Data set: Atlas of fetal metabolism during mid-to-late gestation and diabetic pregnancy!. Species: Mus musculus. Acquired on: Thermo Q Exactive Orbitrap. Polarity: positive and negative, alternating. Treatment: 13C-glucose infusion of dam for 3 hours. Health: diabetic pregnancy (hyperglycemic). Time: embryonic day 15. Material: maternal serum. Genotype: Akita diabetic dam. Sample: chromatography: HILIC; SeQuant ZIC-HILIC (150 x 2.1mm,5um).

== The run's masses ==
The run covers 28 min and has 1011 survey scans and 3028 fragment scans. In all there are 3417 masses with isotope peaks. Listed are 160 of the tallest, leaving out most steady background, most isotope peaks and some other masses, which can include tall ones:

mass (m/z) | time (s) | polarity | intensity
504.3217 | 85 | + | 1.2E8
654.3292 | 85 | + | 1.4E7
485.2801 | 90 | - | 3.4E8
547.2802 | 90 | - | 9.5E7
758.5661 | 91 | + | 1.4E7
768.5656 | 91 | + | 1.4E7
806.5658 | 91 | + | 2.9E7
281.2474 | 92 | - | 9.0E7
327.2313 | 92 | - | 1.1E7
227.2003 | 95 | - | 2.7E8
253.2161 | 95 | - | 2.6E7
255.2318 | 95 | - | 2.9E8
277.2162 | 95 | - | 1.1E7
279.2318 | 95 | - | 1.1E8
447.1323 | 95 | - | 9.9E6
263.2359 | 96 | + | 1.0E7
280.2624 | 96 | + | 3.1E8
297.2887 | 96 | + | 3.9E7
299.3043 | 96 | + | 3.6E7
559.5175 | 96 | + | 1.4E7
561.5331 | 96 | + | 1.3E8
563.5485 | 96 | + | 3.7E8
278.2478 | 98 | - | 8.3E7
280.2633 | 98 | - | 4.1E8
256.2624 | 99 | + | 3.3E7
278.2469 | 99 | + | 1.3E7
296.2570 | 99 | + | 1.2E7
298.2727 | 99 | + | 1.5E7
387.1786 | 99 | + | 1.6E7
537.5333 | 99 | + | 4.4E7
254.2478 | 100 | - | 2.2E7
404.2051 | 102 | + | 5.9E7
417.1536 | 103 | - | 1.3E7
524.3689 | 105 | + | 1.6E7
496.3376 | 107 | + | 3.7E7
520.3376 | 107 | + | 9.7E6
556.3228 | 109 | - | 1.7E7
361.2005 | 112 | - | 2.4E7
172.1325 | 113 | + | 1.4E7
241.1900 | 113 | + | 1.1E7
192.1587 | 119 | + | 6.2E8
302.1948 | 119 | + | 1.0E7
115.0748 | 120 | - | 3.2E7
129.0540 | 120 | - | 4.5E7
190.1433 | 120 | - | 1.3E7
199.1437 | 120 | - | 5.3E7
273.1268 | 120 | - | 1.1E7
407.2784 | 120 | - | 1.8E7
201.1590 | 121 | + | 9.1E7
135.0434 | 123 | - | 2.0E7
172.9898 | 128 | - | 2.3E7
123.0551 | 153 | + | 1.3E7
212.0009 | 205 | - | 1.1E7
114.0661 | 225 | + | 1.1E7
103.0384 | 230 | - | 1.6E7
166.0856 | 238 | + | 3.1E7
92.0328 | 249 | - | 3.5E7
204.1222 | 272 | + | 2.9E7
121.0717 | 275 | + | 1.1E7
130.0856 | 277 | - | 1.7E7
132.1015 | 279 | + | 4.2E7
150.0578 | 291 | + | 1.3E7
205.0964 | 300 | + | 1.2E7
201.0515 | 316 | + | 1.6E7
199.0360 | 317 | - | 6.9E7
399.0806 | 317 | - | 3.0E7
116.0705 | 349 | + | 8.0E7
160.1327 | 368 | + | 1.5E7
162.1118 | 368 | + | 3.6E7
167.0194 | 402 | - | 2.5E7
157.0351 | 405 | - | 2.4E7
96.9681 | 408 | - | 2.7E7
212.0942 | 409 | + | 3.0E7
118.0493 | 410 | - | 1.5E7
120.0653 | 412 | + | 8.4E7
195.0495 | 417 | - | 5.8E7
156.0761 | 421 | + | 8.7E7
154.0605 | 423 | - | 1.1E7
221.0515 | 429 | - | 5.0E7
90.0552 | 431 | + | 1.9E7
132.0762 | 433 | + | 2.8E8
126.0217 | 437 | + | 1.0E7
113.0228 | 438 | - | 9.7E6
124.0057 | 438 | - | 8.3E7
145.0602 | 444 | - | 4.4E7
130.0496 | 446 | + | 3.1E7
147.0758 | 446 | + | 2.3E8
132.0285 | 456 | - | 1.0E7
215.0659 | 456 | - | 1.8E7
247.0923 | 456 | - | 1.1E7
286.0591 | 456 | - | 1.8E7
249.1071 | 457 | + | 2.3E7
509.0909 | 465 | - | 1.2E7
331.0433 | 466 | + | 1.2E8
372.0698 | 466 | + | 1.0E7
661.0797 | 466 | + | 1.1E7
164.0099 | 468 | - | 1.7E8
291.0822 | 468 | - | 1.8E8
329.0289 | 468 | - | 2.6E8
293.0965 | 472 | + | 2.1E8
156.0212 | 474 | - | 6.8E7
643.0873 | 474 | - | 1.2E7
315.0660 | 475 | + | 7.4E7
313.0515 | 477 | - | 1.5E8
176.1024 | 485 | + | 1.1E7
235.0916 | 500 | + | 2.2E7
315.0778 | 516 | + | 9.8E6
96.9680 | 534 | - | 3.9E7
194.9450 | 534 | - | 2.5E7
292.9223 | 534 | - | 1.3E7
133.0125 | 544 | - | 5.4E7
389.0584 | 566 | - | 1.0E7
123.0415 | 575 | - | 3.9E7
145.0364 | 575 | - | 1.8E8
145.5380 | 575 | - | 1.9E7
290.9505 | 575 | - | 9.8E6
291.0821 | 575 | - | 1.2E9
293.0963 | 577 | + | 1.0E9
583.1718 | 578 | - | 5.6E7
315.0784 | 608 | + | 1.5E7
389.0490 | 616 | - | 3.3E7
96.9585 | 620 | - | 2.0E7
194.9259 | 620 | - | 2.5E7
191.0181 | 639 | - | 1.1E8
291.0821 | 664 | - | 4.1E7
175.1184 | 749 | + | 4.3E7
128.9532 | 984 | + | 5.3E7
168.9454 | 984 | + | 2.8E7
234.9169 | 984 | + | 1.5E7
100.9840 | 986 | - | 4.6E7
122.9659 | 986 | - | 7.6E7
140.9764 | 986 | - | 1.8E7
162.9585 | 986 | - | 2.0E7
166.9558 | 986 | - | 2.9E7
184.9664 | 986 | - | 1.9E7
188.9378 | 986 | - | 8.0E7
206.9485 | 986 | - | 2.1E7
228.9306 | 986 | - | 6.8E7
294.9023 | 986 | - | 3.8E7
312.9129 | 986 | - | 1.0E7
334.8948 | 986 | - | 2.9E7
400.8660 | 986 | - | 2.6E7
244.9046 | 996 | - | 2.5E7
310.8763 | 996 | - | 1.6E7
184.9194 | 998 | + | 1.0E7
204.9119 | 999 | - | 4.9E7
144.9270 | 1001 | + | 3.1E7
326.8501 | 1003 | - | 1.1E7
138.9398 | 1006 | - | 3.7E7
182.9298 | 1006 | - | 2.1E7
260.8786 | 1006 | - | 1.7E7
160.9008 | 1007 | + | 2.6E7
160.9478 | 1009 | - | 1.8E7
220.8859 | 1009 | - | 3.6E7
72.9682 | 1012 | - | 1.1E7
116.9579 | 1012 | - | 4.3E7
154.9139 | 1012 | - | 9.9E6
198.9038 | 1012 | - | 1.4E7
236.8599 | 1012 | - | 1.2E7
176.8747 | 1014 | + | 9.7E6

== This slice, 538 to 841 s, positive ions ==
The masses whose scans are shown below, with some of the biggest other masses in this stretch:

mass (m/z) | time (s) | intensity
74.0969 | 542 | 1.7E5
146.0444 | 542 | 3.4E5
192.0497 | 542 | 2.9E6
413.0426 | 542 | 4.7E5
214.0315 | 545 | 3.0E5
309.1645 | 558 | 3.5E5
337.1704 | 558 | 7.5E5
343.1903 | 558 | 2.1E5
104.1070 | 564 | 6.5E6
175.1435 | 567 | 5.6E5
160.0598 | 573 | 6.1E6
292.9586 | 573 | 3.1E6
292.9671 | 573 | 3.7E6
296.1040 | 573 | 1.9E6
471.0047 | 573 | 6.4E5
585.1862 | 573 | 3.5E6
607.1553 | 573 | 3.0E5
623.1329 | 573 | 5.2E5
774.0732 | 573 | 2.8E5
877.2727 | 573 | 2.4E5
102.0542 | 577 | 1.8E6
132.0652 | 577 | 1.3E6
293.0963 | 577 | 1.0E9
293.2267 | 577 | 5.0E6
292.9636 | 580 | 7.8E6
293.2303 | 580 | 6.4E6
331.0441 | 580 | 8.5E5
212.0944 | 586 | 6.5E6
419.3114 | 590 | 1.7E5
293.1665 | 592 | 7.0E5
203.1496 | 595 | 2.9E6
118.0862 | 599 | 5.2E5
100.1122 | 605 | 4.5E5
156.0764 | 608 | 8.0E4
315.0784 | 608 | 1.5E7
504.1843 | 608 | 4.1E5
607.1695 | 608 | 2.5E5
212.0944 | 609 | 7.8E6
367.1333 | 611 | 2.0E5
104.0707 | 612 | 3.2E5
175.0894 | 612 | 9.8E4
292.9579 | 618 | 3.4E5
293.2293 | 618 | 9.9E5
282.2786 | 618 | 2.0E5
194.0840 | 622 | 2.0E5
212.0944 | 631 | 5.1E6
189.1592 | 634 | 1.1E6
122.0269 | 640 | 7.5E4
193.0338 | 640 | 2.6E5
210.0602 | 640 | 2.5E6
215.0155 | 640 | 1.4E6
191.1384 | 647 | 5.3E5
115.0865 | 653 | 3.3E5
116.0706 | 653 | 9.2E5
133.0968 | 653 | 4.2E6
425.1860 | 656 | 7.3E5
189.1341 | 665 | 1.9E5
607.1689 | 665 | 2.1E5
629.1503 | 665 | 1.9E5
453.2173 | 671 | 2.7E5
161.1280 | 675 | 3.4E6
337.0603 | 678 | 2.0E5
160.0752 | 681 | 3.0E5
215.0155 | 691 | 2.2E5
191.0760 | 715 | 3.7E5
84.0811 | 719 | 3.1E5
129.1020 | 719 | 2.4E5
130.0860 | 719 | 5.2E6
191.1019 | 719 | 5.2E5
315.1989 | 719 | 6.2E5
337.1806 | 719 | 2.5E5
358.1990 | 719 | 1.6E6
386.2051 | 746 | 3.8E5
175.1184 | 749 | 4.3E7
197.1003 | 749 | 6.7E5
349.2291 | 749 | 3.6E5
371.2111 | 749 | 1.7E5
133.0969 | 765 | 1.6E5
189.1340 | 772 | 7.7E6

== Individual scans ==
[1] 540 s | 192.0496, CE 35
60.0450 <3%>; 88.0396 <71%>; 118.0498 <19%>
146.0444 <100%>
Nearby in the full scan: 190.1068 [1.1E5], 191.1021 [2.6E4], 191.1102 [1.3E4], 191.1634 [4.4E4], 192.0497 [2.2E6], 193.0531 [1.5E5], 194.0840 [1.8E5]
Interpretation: Likely Nitrilotriacetic acid, O=C(O)CN(CC(=O)O)CC(=O)O (C6H9NO6, [M+H]+). Estimated probability 0.88.
Peaks:
  m/z 88.0396 C3H6NO2+
  m/z 118.0498 C4H8NO3+ (loss of C2H2O3)
  m/z 146.0444 C5H8NO4+ (loss of CH2O2)
Ranked candidates for C6H9NO6 [M+H]+:
  Nitrilotriacetic acid, O=C(O)CN(CC(=O)O)CC(=O)O, p=88%
  other, p=12%

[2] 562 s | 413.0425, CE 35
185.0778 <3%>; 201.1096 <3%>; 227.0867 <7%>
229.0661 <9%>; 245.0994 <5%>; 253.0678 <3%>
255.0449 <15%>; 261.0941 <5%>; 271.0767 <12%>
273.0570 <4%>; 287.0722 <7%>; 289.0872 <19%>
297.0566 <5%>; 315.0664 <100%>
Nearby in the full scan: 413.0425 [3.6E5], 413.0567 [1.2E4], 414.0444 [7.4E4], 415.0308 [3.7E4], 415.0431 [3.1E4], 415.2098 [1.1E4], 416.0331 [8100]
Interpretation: Precursor loses H3PO4 to 315.0664. Candidate ion formulas, none certain: C11H19N4O7P2S+ 0.09. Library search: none.

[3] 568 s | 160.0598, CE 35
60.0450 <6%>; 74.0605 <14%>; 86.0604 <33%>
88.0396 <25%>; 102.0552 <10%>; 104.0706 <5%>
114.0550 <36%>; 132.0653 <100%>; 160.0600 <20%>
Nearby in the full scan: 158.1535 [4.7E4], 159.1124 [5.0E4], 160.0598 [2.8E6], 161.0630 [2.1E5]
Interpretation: The ion is C6H10NO4+. Estimated probability 1.00.
Peaks:
  m/z 60.0450 C2H6NO+
  m/z 74.0605 C3H8NO+ (loss of C3H2O3)
  m/z 86.0604 C4H8NO+ (loss of C2H2O3)
  m/z 88.0396 C3H6NO2+ (loss of C3H4O2)
  m/z 102.0552 C4H8NO2+ (loss of C2H2O2)
  m/z 104.0706 C4H10NO2+ (loss of C2O2)
  m/z 114.0550 C5H8NO2+ (loss of CH2O2)
  m/z 132.0653 C5H10NO3+ (loss of CO)
  m/z 160.0600 C6H10NO4+ precursor

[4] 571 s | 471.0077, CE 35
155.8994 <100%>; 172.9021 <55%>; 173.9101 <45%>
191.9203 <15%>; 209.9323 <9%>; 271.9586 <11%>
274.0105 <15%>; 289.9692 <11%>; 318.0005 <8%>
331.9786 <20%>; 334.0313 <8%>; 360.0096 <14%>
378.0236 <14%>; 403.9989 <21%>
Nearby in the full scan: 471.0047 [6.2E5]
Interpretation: No formula scored well. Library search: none.

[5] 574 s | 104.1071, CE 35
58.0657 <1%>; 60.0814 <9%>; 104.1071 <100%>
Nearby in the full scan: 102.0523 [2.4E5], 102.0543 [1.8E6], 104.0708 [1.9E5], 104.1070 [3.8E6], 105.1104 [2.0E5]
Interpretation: Ion formula probably C5H14NO+. Estimated probability 0.70.
Peaks:
  m/z 58.0657 C3H8N+ (loss of C2H6O)
  m/z 60.0814 C3H10N+ (loss of C2H4O)
  m/z 104.1071 C5H14NO+ precursor

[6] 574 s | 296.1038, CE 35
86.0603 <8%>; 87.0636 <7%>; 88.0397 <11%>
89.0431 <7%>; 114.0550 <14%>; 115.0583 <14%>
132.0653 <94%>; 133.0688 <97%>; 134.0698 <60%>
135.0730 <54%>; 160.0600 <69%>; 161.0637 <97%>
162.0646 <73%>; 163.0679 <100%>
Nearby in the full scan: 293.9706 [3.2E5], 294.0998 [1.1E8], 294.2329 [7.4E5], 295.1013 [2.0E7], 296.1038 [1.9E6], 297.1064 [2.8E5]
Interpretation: Low-mass fragments fit 132.0653 C5H10NO3+, 114.0550 C5H8NO2+, 88.0397 C3H6NO2+, 86.0603 C4H8NO+. No formula scored well. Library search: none.

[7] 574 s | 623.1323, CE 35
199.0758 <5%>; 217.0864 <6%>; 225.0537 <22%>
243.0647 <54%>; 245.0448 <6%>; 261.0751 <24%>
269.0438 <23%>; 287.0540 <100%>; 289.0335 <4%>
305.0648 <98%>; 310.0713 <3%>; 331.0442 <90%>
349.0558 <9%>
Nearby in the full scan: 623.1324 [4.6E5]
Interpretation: Candidate ion formulas, none certain: C38H23O9+ 0.20. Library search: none.

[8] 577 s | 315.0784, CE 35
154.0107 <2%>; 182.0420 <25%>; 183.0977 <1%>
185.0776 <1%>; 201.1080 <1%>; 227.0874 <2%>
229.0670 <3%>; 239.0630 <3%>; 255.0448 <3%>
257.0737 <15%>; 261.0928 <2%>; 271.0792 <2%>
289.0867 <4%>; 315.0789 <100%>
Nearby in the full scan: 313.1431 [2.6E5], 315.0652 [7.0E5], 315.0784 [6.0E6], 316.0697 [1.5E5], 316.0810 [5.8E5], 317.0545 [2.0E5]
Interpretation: [M+Na]+ of C10H16N2O8. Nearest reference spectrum EDTA, O=C(O)CN(CCN(CC(=O)O)CC(=O)O)CC(=O)O; the fit is partial, so an isomer is as likely.
Peaks:
  m/z 154.0107 C4H5NNaO4+
  m/z 182.0420 C6H9NNaO4+
  m/z 239.0630 C8H12N2NaO5+ (loss of C2H4O3)
  m/z 257.0737 C8H14N2NaO6+ (loss of C2H2O2)
  m/z 315.0789 C10H16N2NaO8+ precursor

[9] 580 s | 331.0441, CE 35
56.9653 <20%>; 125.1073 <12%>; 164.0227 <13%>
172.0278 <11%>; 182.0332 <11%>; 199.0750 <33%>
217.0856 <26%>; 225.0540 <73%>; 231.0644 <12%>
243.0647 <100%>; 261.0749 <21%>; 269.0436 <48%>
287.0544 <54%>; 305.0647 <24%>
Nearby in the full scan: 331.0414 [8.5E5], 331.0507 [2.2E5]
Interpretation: Precursor loses CO2 to 287.0544. Low-mass fragments fit 125.1073 C7H13N2+. No formula scored well. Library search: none.

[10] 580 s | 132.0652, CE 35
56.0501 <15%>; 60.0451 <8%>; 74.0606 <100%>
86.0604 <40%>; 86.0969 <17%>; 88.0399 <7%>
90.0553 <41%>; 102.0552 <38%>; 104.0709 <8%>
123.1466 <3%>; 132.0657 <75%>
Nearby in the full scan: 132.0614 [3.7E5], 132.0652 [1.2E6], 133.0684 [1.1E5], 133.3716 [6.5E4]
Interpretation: This mass peaks at the same time as that of scan 3, whose fragments include this mass, so it may be a piece formed before the scan. Without that clue: The ion is C5H10NO3+. Estimated probability 0.98.
Peaks:
  m/z 56.0501 C3H6N+ (loss of C2H4O3)
  m/z 60.0451 C2H6NO+ (loss of C3H4O2)
  m/z 74.0606 C3H8NO+ (loss of C2H2O2)
  m/z 86.0604 C4H8NO+ (loss of CH2O2)
  m/z 88.0399 C3H6NO2+ (loss of C2H4O)
  m/z 90.0553 C3H8NO2+ (loss of C2H2O)
  m/z 102.0552 C4H8NO2+ (loss of CH2O)
  m/z 104.0709 C4H10NO2+ (loss of CO)
  m/z 132.0657 C5H10NO3+ precursor

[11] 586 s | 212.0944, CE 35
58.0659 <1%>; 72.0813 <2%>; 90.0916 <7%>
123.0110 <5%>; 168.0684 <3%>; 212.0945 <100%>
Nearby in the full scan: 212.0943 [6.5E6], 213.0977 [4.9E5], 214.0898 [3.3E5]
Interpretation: The ion is C7H18NO4S+. Estimated probability 1.00.
Peaks:
  m/z 58.0659 C3H8N+
  m/z 72.0813 C4H10N+
  m/z 90.0916 C4H12NO+
  m/z 123.0110 C3H7O3S+ (loss of C4H11NO)
  m/z 168.0684 C5H14NO3S+ (loss of C2H4O)
  m/z 212.0945 C7H18NO4S+ precursor

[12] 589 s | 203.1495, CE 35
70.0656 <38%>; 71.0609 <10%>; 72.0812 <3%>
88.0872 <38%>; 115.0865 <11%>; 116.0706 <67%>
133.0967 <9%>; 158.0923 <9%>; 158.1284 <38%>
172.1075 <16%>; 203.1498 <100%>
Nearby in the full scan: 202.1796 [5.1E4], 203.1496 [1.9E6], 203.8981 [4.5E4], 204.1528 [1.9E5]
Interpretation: [M+H]+ of C8H18N4O2; best candidate, uncertain: Symmetric dimethylarginine, CN=C(NC)NCCCC(N)C(=O)O. Estimated probability 0.53. Class: Carboxylic acids and derivatives.
Peaks:
  m/z 70.0656 C4H8N+
  m/z 71.0609 C3H7N2+
  m/z 72.0812 C4H10N+
  m/z 88.0872 C3H10N3+
  m/z 115.0865 C5H11N2O+ (loss of C3H8N2O)
  m/z 116.0706 C5H10NO2+ (loss of C3H9N3)
  m/z 133.0967 C5H13N2O2+ (loss of C3H6N2)
  m/z 158.0923 C6H12N3O2+ (loss of C2H7N)
  m/z 158.1284 C7H16N3O+ (loss of CH3NO)
  m/z 172.1075 C7H14N3O2+ (loss of CH5N)
  m/z 203.1498 C8H19N4O2+ precursor
Ranked candidates for C8H18N4O2 [M+H]+:
  Symmetric dimethylarginine, CN=C(NC)NCCCC(N)C(=O)O, p=53%
  N,N-dimethylarginine, [H]N=C(NCCCC(N)C(=O)O)N(C)C, p=12%
  other, p=35%

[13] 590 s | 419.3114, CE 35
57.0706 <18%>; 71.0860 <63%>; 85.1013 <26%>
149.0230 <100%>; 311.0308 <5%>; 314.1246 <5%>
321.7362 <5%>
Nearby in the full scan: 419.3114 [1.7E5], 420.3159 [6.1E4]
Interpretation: Low-mass fragments fit 85.1013 C6H13+, 71.0860 C5H11+, 57.0706 C4H9+. Candidate ion formulas, none certain: C26H43O4+ 0.47; C24H44NaO4+ 0.13. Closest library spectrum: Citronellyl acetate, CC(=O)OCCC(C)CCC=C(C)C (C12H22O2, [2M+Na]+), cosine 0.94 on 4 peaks; too weak to name it.

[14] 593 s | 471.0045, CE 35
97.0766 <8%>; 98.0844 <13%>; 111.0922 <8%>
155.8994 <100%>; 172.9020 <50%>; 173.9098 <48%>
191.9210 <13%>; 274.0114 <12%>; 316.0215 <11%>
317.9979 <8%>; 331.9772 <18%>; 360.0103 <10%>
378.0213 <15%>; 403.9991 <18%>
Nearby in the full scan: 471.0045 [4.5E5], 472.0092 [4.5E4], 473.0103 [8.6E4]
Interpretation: Low-mass fragments fit 111.0922 C6H11N2+, 97.0766 C5H9N2+. No formula scored well. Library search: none.

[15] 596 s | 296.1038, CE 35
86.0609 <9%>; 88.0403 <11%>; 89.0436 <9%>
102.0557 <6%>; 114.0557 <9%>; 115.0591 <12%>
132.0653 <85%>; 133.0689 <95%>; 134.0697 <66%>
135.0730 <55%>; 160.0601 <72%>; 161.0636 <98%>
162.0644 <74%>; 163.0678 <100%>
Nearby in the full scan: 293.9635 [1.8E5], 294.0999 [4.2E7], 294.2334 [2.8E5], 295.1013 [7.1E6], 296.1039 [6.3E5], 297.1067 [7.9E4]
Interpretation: Low-mass fragments fit 132.0653 C5H10NO3+, 114.0557 C5H8NO2+, 102.0557 C4H8NO2+, 88.0403 C3H6NO2+, 86.0609 C4H8NO+. No formula scored well. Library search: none.

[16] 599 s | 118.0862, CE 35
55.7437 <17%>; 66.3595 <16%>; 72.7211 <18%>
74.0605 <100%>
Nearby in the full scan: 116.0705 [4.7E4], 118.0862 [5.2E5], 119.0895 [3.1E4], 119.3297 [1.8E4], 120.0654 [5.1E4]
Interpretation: The ion is C5H12NO2+. This scan alone may not settle the call. Estimated probability 0.96.
Peaks:
  m/z 74.0605 C3H8NO+ (loss of C2H4O)

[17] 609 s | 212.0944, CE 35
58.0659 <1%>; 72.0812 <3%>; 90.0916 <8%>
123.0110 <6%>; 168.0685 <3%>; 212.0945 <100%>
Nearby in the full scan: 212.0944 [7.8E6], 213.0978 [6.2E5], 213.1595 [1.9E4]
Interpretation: The ion is C7H18NO4S+. Estimated probability 1.00.
Peaks:
  m/z 58.0659 C3H8N+
  m/z 72.0812 C4H10N+
  m/z 90.0916 C4H12NO+
  m/z 123.0110 C3H7O3S+ (loss of C4H11NO)
  m/z 168.0685 C5H14NO3S+ (loss of C2H4O)
  m/z 212.0945 C7H18NO4S+ precursor

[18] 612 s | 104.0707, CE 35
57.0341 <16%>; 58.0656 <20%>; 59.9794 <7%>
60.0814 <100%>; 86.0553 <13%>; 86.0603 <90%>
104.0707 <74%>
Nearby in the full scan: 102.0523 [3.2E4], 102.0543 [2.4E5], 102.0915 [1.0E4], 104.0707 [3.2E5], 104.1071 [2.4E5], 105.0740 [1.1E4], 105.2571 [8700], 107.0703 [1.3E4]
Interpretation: Likely 3-aminoisobutanoic acid, CC(CN)C(=O)O (C4H9NO2, [M+H]+). Estimated probability 0.73. Class: Carboxylic acids and derivatives.
Peaks:
  m/z 57.0341 C3H5O+ (loss of CH5NO)
  m/z 58.0656 C3H8N+ (loss of CH2O2)
  m/z 60.0814 C3H10N+ (loss of CO2)
  m/z 86.0603 C4H8NO+ (loss of H2O)
  m/z 104.0707 C4H10NO2+ precursor
Ranked candidates for C4H9NO2 [M+H]+:
  3-aminoisobutanoic acid, CC(CN)C(=O)O, p=73%
  other, p=27%

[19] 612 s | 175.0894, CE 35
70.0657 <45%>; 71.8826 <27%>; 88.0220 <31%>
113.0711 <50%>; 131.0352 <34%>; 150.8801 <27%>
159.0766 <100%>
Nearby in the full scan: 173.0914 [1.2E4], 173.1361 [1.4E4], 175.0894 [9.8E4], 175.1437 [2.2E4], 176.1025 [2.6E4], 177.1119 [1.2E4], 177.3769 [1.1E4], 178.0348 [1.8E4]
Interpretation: The ion is C7H15N2OS+. This scan alone may not settle the call. Some main peaks are unassigned, so the spectrum may be mixed.

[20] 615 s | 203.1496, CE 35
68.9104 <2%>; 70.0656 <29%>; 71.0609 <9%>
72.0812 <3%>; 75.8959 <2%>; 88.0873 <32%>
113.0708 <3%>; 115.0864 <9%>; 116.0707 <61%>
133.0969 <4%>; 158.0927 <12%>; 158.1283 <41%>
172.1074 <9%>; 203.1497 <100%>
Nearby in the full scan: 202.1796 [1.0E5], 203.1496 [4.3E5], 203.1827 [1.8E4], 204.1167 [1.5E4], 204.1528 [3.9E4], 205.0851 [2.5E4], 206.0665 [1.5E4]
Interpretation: [M+H]+ of C8H18N4O2; best candidate, uncertain: Symmetric dimethylarginine, CN=C(NC)NCCCC(N)C(=O)O. Estimated probability 0.53.
Peaks:
  m/z 70.0656 C4H8N+
  m/z 71.0609 C3H7N2+
  m/z 72.0812 C4H10N+
  m/z 88.0873 C3H10N3+
  m/z 113.0708 C5H9N2O+ (loss of C3H10N2O)
  m/z 115.0864 C5H11N2O+ (loss of C3H8N2O)
  m/z 116.0707 C5H10NO2+ (loss of C3H9N3)
  m/z 133.0969 C5H13N2O2+ (loss of C3H6N2)
  m/z 158.0927 C6H12N3O2+ (loss of C2H7N)
  m/z 158.1283 C7H16N3O+ (loss of CH3NO)
  m/z 172.1074 C7H14N3O2+ (loss of CH5N)
  m/z 203.1497 C8H19N4O2+ precursor
Ranked candidates for C8H18N4O2 [M+H]+:
  Symmetric dimethylarginine, CN=C(NC)NCCCC(N)C(=O)O, p=53%
  N,N-dimethylarginine, [H]N=C(NCCCC(N)C(=O)O)N(C)C, p=12%
  other, p=35%

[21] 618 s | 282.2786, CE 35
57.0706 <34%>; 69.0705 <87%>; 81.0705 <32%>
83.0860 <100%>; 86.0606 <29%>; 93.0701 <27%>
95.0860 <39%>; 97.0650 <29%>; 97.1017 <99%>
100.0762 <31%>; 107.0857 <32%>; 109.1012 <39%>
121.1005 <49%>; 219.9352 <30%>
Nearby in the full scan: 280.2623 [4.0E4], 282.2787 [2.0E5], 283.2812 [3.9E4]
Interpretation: Ion C18H36NO+, likely [M+H]+ of C18H35NO; structure open. Estimated probability 0.72.
Peaks:
  m/z 57.0706 C4H9+
  m/z 69.0705 C5H9+
  m/z 81.0705 C6H9+
  m/z 83.0860 C6H11+
  m/z 86.0606 C4H8NO+
  m/z 93.0701 C7H9+
  m/z 95.0860 C7H11+
  m/z 97.0650 C6H9O+
  m/z 97.1017 C7H13+
  m/z 100.0762 C5H10NO+
  m/z 107.0857 C8H11+
  m/z 109.1012 C8H13+
  m/z 121.1005 C9H13+

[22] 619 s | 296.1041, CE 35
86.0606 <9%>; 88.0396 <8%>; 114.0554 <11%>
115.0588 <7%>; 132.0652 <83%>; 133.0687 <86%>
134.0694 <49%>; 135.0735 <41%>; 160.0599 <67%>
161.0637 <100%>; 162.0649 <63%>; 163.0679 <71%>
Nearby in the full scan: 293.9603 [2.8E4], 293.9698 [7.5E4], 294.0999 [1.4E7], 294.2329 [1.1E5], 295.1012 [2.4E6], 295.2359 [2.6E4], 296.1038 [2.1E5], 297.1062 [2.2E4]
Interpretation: Low-mass fragments fit 132.0652 C5H10NO3+, 114.0554 C5H8NO2+, 88.0396 C3H6NO2+, 86.0606 C4H8NO+. No formula scored well. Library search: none.

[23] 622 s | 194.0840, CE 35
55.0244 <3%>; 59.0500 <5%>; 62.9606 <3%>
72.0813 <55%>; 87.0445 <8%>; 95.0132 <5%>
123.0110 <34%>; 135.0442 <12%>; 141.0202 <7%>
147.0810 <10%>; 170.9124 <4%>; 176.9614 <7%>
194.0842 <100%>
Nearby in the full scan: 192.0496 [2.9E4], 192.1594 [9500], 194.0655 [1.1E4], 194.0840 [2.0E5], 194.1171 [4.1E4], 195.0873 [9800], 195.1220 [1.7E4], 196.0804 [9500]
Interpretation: Ion formula probably C7H16NO3S+. Estimated probability 0.77.
Peaks:
  m/z 59.0500 C3H7O+
  m/z 72.0813 C4H10N+
  m/z 87.0445 C4H7O2+
  m/z 95.0132 C5H3O2+
  m/z 123.0110 C3H7O3S+ (loss of C4H9N)
  m/z 194.0842 C7H16NO3S+ precursor

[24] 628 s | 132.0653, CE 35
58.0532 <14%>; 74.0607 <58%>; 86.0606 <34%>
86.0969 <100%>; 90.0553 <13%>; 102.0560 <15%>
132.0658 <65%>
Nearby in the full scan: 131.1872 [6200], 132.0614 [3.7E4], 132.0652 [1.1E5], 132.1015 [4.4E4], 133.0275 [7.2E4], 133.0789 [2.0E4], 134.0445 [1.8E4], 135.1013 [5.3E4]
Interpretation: This mass peaks at the same time as that of scan 3, which has this ion among its fragments, so it may be a piece broken off in the ion source. Going by this scan only: The ion is C5H10NO3+. This scan alone may not settle the call.

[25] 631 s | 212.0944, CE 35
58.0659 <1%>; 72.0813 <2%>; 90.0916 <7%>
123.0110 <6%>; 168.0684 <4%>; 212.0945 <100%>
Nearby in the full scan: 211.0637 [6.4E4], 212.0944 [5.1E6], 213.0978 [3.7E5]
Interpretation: The ion is C7H18NO4S+. Estimated probability 1.00.
Peaks:
  m/z 58.0659 C3H8N+
  m/z 72.0813 C4H10N+
  m/z 90.0916 C4H12NO+
  m/z 123.0110 C3H7O3S+ (loss of C4H11NO)
  m/z 168.0684 C5H14NO3S+ (loss of C2H4O)
  m/z 212.0945 C7H18NO4S+ precursor

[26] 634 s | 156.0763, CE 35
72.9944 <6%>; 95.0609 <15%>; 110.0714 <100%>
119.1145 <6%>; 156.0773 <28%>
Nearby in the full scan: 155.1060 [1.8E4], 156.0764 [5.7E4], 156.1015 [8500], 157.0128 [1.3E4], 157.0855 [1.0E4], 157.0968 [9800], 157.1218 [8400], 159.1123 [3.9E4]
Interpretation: Ion C6H10N3O2+, likely [M+H]+ of C6H9N3O2; structure open. Estimated probability 0.77.
Peaks:
  m/z 95.0609 C5H7N2+ (loss of CH3NO2)
  m/z 110.0714 C5H8N3+ (loss of CH2O2)
  m/z 156.0773 C6H10N3O2+ precursor
Ranked candidates for C6H9N3O2 [M+H]+:
  histidine, NC(Cc1c[nH]cn1)C(=O)O, p=38%
  3-Imidazolyl-alanine, NC(Cc1ncc[nH]1)C(=O)O, p=7%
  Cc1ncc(N)n1CC(=O)O (in silico), p=5%
  other, p=50%

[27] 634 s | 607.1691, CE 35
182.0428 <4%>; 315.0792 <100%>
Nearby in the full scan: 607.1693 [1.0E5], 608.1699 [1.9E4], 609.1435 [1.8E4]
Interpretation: This mass peaks at the same time as that of scan 8, and together they fit one molecule, C10H16N2O8, as [M+Na]+ there and [2M+Na]+ here. [2M+Na]+ of C10H16N2O8; best candidate, uncertain: EDTA, O=C(O)CN(CCN(CC(=O)O)CC(=O)O)CC(=O)O. This ion alone may not settle the call. Estimated probability 0.54.

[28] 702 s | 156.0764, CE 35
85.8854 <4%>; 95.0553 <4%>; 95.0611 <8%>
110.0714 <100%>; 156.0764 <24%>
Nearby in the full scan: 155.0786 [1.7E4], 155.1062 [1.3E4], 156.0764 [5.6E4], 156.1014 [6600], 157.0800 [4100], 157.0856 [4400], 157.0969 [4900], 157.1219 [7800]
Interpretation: Ion C6H10N3O2+, likely [M+H]+ of C6H9N3O2; structure open. Estimated probability 0.72.
Peaks:
  m/z 95.0611 C5H7N2+ (loss of CH3NO2)
  m/z 110.0714 C5H8N3+ (loss of CH2O2)
  m/z 156.0764 C6H10N3O2+ precursor
Ranked candidates for C6H9N3O2 [M+H]+:
  histidine, NC(Cc1c[nH]cn1)C(=O)O, p=38%
  3-(1-Pyrazolyl)-alanine, NC(Cn1cccn1)C(=O)O, p=5%
  Cc1ncc(N)n1CC(=O)O (in silico), p=4%
  other, p=53%

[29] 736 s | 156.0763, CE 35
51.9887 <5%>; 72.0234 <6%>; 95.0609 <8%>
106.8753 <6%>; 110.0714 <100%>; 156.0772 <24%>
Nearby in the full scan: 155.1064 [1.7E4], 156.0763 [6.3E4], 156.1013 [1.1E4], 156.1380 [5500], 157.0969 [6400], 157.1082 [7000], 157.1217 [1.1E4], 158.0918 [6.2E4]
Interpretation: Ion C6H10N3O2+, likely [M+H]+ of C6H9N3O2; structure open. Estimated probability 0.82.
Peaks:
  m/z 95.0609 C5H7N2+ (loss of CH3NO2)
  m/z 110.0714 C5H8N3+ (loss of CH2O2)
  m/z 156.0772 C6H10N3O2+ precursor
Ranked candidates for C6H9N3O2 [M+H]+:
  histidine, NC(Cc1c[nH]cn1)C(=O)O, p=38%
  Cc1ncc(N)n1CC(=O)O (in silico), p=4%
  2-amino-1,3-diazabicyclo[3.2.0]hept-2-ene-7-carboxylic acid, NC1=NCC2CC(C(=O)O)N12, p=4%
  other, p=54%

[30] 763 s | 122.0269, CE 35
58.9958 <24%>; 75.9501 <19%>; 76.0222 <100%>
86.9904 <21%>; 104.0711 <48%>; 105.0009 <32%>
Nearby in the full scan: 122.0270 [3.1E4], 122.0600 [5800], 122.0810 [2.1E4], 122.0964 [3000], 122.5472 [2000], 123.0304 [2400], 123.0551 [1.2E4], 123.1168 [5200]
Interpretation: Tentatively Cysteine, NC(CS)C(=O)O or a related isomer (C3H7NO2S, [M+H]+). Estimated probability 0.59. The spectrum may be mixed.
Peaks:
  m/z 58.9958 C2H3S+ (loss of CH5NO2)
  m/z 76.0222 C2H6NS+ (loss of CH2O2)
  m/z 86.9904 C3H3OS+ (loss of H2O + NH3)
  m/z 105.0009 C3H5O2S+ (loss of NH3)
Ranked candidates for C3H7NO2S [M+H]+:
  Cysteine, NC(CS)C(=O)O, p=39%
  other, p=61%

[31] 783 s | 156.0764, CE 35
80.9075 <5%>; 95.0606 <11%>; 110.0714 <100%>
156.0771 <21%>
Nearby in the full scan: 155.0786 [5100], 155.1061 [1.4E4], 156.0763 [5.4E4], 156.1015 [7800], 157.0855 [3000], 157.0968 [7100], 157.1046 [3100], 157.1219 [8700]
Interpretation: Ion C6H10N3O2+, likely [M+H]+ of C6H9N3O2; structure open. Estimated probability 0.77.
Peaks:
  m/z 95.0606 C5H7N2+ (loss of CH3NO2)
  m/z 110.0714 C5H8N3+ (loss of CH2O2)
  m/z 156.0771 C6H10N3O2+ precursor
Ranked candidates for C6H9N3O2 [M+H]+:
  histidine, NC(Cc1c[nH]cn1)C(=O)O, p=34%
  3-(1-Pyrazolyl)-alanine, NC(Cn1cccn1)C(=O)O, p=5%
  Cc1ncc(N)n1CC(=O)O (in silico), p=4%
  other, p=57%

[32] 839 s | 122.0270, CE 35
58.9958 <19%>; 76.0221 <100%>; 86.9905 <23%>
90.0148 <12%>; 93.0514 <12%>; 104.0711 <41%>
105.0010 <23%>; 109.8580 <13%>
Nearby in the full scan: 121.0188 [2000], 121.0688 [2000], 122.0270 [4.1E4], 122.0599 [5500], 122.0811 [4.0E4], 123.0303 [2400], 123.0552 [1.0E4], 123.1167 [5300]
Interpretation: Tentatively Cysteine, NC(CS)C(=O)O or a related isomer (C3H7NO2S, [M+H]+). Estimated probability 0.59. The spectrum may be mixed.
Peaks:
  m/z 58.9958 C2H3S+ (loss of CH5NO2)
  m/z 76.0221 C2H6NS+ (loss of CH2O2)
  m/z 86.9905 C3H3OS+ (loss of H2O + NH3)
  m/z 105.0010 C3H5O2S+ (loss of NH3)
Ranked candidates for C3H7NO2S [M+H]+:
  Cysteine, NC(CS)C(=O)O, p=38%
  other, p=62%

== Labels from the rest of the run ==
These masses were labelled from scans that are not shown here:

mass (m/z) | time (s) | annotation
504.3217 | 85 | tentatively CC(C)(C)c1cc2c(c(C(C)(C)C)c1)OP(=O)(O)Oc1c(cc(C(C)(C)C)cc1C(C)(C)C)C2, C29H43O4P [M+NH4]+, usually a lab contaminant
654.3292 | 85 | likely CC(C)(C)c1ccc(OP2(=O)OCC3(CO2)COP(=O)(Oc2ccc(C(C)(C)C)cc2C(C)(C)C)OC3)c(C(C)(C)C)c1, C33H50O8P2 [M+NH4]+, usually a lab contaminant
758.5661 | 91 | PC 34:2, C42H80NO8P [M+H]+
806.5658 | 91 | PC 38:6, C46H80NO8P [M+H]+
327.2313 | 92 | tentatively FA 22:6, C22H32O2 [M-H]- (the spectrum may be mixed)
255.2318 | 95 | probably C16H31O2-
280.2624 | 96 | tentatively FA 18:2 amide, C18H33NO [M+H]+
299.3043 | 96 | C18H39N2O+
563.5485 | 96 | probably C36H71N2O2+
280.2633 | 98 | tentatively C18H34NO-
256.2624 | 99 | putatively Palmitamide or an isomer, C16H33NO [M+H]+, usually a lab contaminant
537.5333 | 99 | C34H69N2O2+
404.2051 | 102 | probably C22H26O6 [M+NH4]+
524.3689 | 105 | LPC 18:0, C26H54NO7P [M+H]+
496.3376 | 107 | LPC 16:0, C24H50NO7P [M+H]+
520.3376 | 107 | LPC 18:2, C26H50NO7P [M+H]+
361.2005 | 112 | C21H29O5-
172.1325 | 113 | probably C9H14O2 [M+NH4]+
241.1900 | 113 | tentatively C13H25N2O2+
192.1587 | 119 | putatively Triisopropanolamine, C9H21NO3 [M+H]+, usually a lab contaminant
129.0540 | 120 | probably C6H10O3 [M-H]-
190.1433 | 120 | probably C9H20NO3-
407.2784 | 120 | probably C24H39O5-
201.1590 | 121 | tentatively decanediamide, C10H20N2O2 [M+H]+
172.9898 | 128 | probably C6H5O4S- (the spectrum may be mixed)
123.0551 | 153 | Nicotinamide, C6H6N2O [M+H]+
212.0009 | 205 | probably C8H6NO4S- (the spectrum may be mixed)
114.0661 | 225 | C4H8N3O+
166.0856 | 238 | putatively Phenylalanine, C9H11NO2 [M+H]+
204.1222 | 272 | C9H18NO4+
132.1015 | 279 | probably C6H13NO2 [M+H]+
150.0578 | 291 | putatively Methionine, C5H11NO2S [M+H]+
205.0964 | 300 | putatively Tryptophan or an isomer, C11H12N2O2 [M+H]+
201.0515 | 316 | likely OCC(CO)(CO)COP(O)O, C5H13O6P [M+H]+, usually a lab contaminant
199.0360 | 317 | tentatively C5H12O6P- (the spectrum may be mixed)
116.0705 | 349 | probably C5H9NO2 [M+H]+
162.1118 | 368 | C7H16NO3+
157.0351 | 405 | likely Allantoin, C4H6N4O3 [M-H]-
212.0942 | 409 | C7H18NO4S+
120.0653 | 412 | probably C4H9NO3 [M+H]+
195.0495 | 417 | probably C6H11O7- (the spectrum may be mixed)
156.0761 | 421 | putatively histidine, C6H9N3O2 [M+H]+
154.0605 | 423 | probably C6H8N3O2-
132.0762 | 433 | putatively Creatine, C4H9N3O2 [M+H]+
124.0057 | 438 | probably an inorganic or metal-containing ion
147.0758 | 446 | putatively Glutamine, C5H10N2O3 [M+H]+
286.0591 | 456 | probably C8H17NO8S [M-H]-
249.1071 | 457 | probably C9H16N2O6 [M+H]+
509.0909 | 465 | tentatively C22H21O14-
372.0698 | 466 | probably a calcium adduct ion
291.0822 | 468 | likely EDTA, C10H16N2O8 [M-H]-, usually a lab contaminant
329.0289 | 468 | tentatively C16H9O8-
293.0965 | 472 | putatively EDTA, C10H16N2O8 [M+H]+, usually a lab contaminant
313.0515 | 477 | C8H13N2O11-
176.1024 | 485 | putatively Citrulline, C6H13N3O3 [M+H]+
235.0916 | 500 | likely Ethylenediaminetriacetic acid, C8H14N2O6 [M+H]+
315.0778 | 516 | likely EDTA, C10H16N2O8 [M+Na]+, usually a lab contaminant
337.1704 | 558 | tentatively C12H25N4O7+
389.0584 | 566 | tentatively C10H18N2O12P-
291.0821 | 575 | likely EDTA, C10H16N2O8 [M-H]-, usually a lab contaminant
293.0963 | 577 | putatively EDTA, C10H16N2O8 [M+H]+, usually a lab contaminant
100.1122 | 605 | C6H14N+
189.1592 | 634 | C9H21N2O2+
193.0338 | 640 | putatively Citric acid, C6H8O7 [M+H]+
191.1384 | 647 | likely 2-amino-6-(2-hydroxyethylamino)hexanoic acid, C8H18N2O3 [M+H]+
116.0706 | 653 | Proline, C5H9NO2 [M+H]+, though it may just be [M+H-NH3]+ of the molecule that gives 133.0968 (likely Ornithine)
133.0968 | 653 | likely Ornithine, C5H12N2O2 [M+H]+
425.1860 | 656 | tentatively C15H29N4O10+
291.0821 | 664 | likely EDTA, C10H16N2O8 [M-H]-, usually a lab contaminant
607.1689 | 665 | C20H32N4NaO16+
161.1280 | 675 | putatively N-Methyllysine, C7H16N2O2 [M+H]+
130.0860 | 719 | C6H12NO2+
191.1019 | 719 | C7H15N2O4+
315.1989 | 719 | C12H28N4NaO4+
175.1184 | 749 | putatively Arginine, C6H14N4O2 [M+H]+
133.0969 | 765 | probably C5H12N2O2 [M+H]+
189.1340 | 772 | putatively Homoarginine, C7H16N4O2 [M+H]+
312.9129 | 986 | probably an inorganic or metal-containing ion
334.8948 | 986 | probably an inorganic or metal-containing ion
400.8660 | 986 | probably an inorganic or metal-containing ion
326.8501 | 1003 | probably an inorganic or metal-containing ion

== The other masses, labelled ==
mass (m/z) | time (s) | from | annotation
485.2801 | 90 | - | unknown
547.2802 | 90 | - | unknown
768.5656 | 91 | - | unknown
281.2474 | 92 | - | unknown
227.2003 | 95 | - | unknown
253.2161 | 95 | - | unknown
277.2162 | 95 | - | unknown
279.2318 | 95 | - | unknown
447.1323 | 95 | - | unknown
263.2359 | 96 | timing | probably [M+H-NH3]+ of the molecule that gives 280.2624 (tentatively FA 18:2 amide)
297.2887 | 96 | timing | probably [M+NH4]+ of the molecule that gives 280.2624 (tentatively FA 18:2 amide)
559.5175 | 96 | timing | probably [2M+H]+ of the molecule that gives 280.2624 (tentatively FA 18:2 amide)
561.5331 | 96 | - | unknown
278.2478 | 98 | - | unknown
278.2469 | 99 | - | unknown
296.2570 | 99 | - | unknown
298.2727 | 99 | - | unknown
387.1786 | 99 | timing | probably [M+H]+ of the molecule that gives 404.2051 (C22H26O6)
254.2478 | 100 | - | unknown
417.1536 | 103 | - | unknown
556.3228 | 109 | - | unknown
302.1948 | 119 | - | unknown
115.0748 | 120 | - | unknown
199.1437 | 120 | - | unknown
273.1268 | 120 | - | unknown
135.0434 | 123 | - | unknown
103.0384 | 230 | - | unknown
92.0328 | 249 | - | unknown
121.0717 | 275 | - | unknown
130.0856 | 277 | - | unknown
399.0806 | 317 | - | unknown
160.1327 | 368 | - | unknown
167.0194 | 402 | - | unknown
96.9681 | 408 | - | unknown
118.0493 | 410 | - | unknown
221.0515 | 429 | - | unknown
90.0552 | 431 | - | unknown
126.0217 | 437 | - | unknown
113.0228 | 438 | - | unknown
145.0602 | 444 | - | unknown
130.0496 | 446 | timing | probably [M+H-NH3]+ of the molecule that gives 147.0758 (putatively Glutamine)
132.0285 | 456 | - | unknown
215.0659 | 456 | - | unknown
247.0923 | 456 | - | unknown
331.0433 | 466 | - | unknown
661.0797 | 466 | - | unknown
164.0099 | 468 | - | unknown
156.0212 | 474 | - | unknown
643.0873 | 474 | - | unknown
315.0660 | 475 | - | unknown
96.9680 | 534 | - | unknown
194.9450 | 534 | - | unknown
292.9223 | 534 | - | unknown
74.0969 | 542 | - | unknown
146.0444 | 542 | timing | probably an in-source fragment of the molecule that gives 192.0497 (likely Nitrilotriacetic acid), usually a lab contaminant
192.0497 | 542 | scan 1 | likely Nitrilotriacetic acid, C6H9NO6 [M+H]+, usually a lab contaminant
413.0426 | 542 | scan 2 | unknown
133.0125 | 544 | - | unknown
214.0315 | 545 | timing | probably [M+Na]+ of the molecule that gives 192.0497 (likely Nitrilotriacetic acid), usually a lab contaminant
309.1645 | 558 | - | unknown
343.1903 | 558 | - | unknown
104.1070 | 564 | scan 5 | tentatively C5H14NO+
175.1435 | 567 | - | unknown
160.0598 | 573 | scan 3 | C6H10NO4+
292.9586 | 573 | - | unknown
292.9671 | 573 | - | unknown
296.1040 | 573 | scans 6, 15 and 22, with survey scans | probably an isotope peak of 293.0963
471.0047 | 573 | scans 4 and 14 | unknown
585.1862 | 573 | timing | probably [2M+H]+ of the molecule that gives 293.0963 (putatively EDTA), usually a lab contaminant
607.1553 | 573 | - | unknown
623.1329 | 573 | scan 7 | unknown
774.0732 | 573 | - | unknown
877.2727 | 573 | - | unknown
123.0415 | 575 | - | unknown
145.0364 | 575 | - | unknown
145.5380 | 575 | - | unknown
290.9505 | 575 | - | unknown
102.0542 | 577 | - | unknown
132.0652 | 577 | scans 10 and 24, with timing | C5H10NO3+, probably an in-source fragment of the molecule that gives 160.0598 (C6H10NO4+)
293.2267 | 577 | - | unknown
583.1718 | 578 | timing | probably [2M-H]- of the molecule that gives 291.0821 (likely EDTA), usually a lab contaminant
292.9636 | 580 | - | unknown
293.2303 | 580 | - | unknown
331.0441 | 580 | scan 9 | unknown
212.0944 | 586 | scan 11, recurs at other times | C7H18NO4S+ (perhaps background, or a peak's tail)
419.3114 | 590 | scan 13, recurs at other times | unknown (perhaps background, or a peak's tail)
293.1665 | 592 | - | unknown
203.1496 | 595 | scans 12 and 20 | tentatively Symmetric dimethylarginine, C8H18N4O2 [M+H]+
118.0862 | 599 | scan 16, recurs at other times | probably C5H12NO2+ (perhaps background, or a peak's tail)
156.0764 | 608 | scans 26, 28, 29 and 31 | probably C6H9N3O2 [M+H]+
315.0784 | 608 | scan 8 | tentatively EDTA or an isomer, C10H16N2O8 [M+Na]+, usually a lab contaminant
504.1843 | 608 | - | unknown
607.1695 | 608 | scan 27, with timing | probably [2M+Na]+ of the molecule that gives 315.0784 (tentatively EDTA or an isomer), usually a lab contaminant
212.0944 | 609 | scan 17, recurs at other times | C7H18NO4S+ (perhaps background, or a peak's tail)
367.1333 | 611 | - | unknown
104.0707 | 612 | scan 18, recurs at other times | likely 3-aminoisobutanoic acid, C4H9NO2 [M+H]+ (perhaps background, or a peak's tail)
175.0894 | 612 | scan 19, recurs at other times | probably C7H15N2OS+ (the spectrum may be mixed) (perhaps background, or a peak's tail)
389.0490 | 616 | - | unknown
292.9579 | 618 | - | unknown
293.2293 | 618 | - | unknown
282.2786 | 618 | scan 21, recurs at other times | probably C18H35NO [M+H]+ (perhaps background, or a peak's tail)
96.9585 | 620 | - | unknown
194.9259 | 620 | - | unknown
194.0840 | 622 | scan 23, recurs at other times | tentatively C7H16NO3S+ (perhaps background, or a peak's tail)
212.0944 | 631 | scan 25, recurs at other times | C7H18NO4S+ (perhaps background, or a peak's tail)
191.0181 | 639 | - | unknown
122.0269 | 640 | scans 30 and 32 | tentatively Cysteine or an isomer, C3H7NO2S [M+H]+ (the spectrum may be mixed)
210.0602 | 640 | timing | probably [M+NH4]+ of the molecule that gives 193.0338 (putatively Citric acid)
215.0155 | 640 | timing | probably [M+Na]+ of the molecule that gives 193.0338 (putatively Citric acid)
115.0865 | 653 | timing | probably [M+H-H2O]+ of the molecule that gives 133.0968 (likely Ornithine)
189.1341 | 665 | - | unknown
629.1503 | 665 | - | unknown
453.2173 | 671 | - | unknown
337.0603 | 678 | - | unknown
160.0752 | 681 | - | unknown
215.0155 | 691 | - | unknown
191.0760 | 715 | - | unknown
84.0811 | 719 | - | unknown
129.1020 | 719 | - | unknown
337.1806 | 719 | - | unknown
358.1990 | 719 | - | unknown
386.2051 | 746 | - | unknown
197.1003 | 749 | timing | probably [M+Na]+ of the molecule that gives 175.1184 (putatively Arginine)
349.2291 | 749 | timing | probably [2M+H]+ of the molecule that gives 175.1184 (putatively Arginine)
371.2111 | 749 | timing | probably [2M+Na]+ of the molecule that gives 175.1184 (putatively Arginine)
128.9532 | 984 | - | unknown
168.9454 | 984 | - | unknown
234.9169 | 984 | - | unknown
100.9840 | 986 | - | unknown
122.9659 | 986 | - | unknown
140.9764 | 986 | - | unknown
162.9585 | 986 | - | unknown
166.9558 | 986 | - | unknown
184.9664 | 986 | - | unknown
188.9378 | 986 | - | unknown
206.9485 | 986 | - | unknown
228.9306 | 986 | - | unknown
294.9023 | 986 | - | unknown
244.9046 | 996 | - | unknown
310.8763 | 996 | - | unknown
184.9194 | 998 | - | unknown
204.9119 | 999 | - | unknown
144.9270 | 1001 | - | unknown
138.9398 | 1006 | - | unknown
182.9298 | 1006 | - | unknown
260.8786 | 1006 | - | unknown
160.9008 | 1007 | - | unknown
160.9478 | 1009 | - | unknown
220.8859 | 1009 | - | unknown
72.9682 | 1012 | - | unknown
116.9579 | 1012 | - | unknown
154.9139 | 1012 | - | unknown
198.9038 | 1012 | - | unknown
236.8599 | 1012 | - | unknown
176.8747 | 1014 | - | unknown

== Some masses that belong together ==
- At 96 s, 4 masses probably come from one molecule, tentatively FA 18:2 amide (C18H33NO): 280.2624 [M+H]+, 297.2887 [M+NH4]+, 559.5175 [2M+H]+ and 263.2359 [M+H-NH3]+.
- At 102 s, 2 masses probably come from one molecule, C22H26O6: 404.2051 [M+NH4]+ and 387.1786 [M+H]+.
- At 446 s, 2 masses probably come from one molecule, putatively Glutamine (C5H10N2O3): 147.0758 [M+H]+ and 130.0496 [M+H-NH3]+.
- At 542 s, 3 masses probably come from one molecule, likely Nitrilotriacetic acid (C6H9NO6), usually a lab contaminant: 192.0497 [M+H]+, 214.0315 [M+Na]+ and 146.0444 fragment.
- At 575 s, 2 masses probably come from one molecule, likely EDTA (C10H16N2O8), usually a lab contaminant: 291.0821 [M-H]- and 583.1718 [2M-H]-.
- At 577 s, 2 masses probably come from one molecule, putatively EDTA (C10H16N2O8), usually a lab contaminant: 293.0963 [M+H]+ and 585.1862 [2M+H]+.
- At 608 s, 2 masses probably come from one molecule, tentatively EDTA or an isomer (C10H16N2O8), usually a lab contaminant: 315.0784 [M+Na]+ and 607.1695 [2M+Na]+.
- At 640 s, 3 masses probably come from one molecule, putatively Citric acid (C6H8O7): 193.0338 [M+H]+, 215.0155 [M+Na]+ and 210.0602 [M+NH4]+.
- At 653 s, 2 masses probably come from one molecule, likely Ornithine (C5H12N2O2): 133.0968 [M+H]+ and 115.0865 [M+H-H2O]+.
- At 749 s, 4 masses probably come from one molecule, putatively Arginine (C6H14N4O2): 175.1184 [M+H]+, 197.1003 [M+Na]+, 349.2291 [2M+H]+ and 371.2111 [2M+Na]+.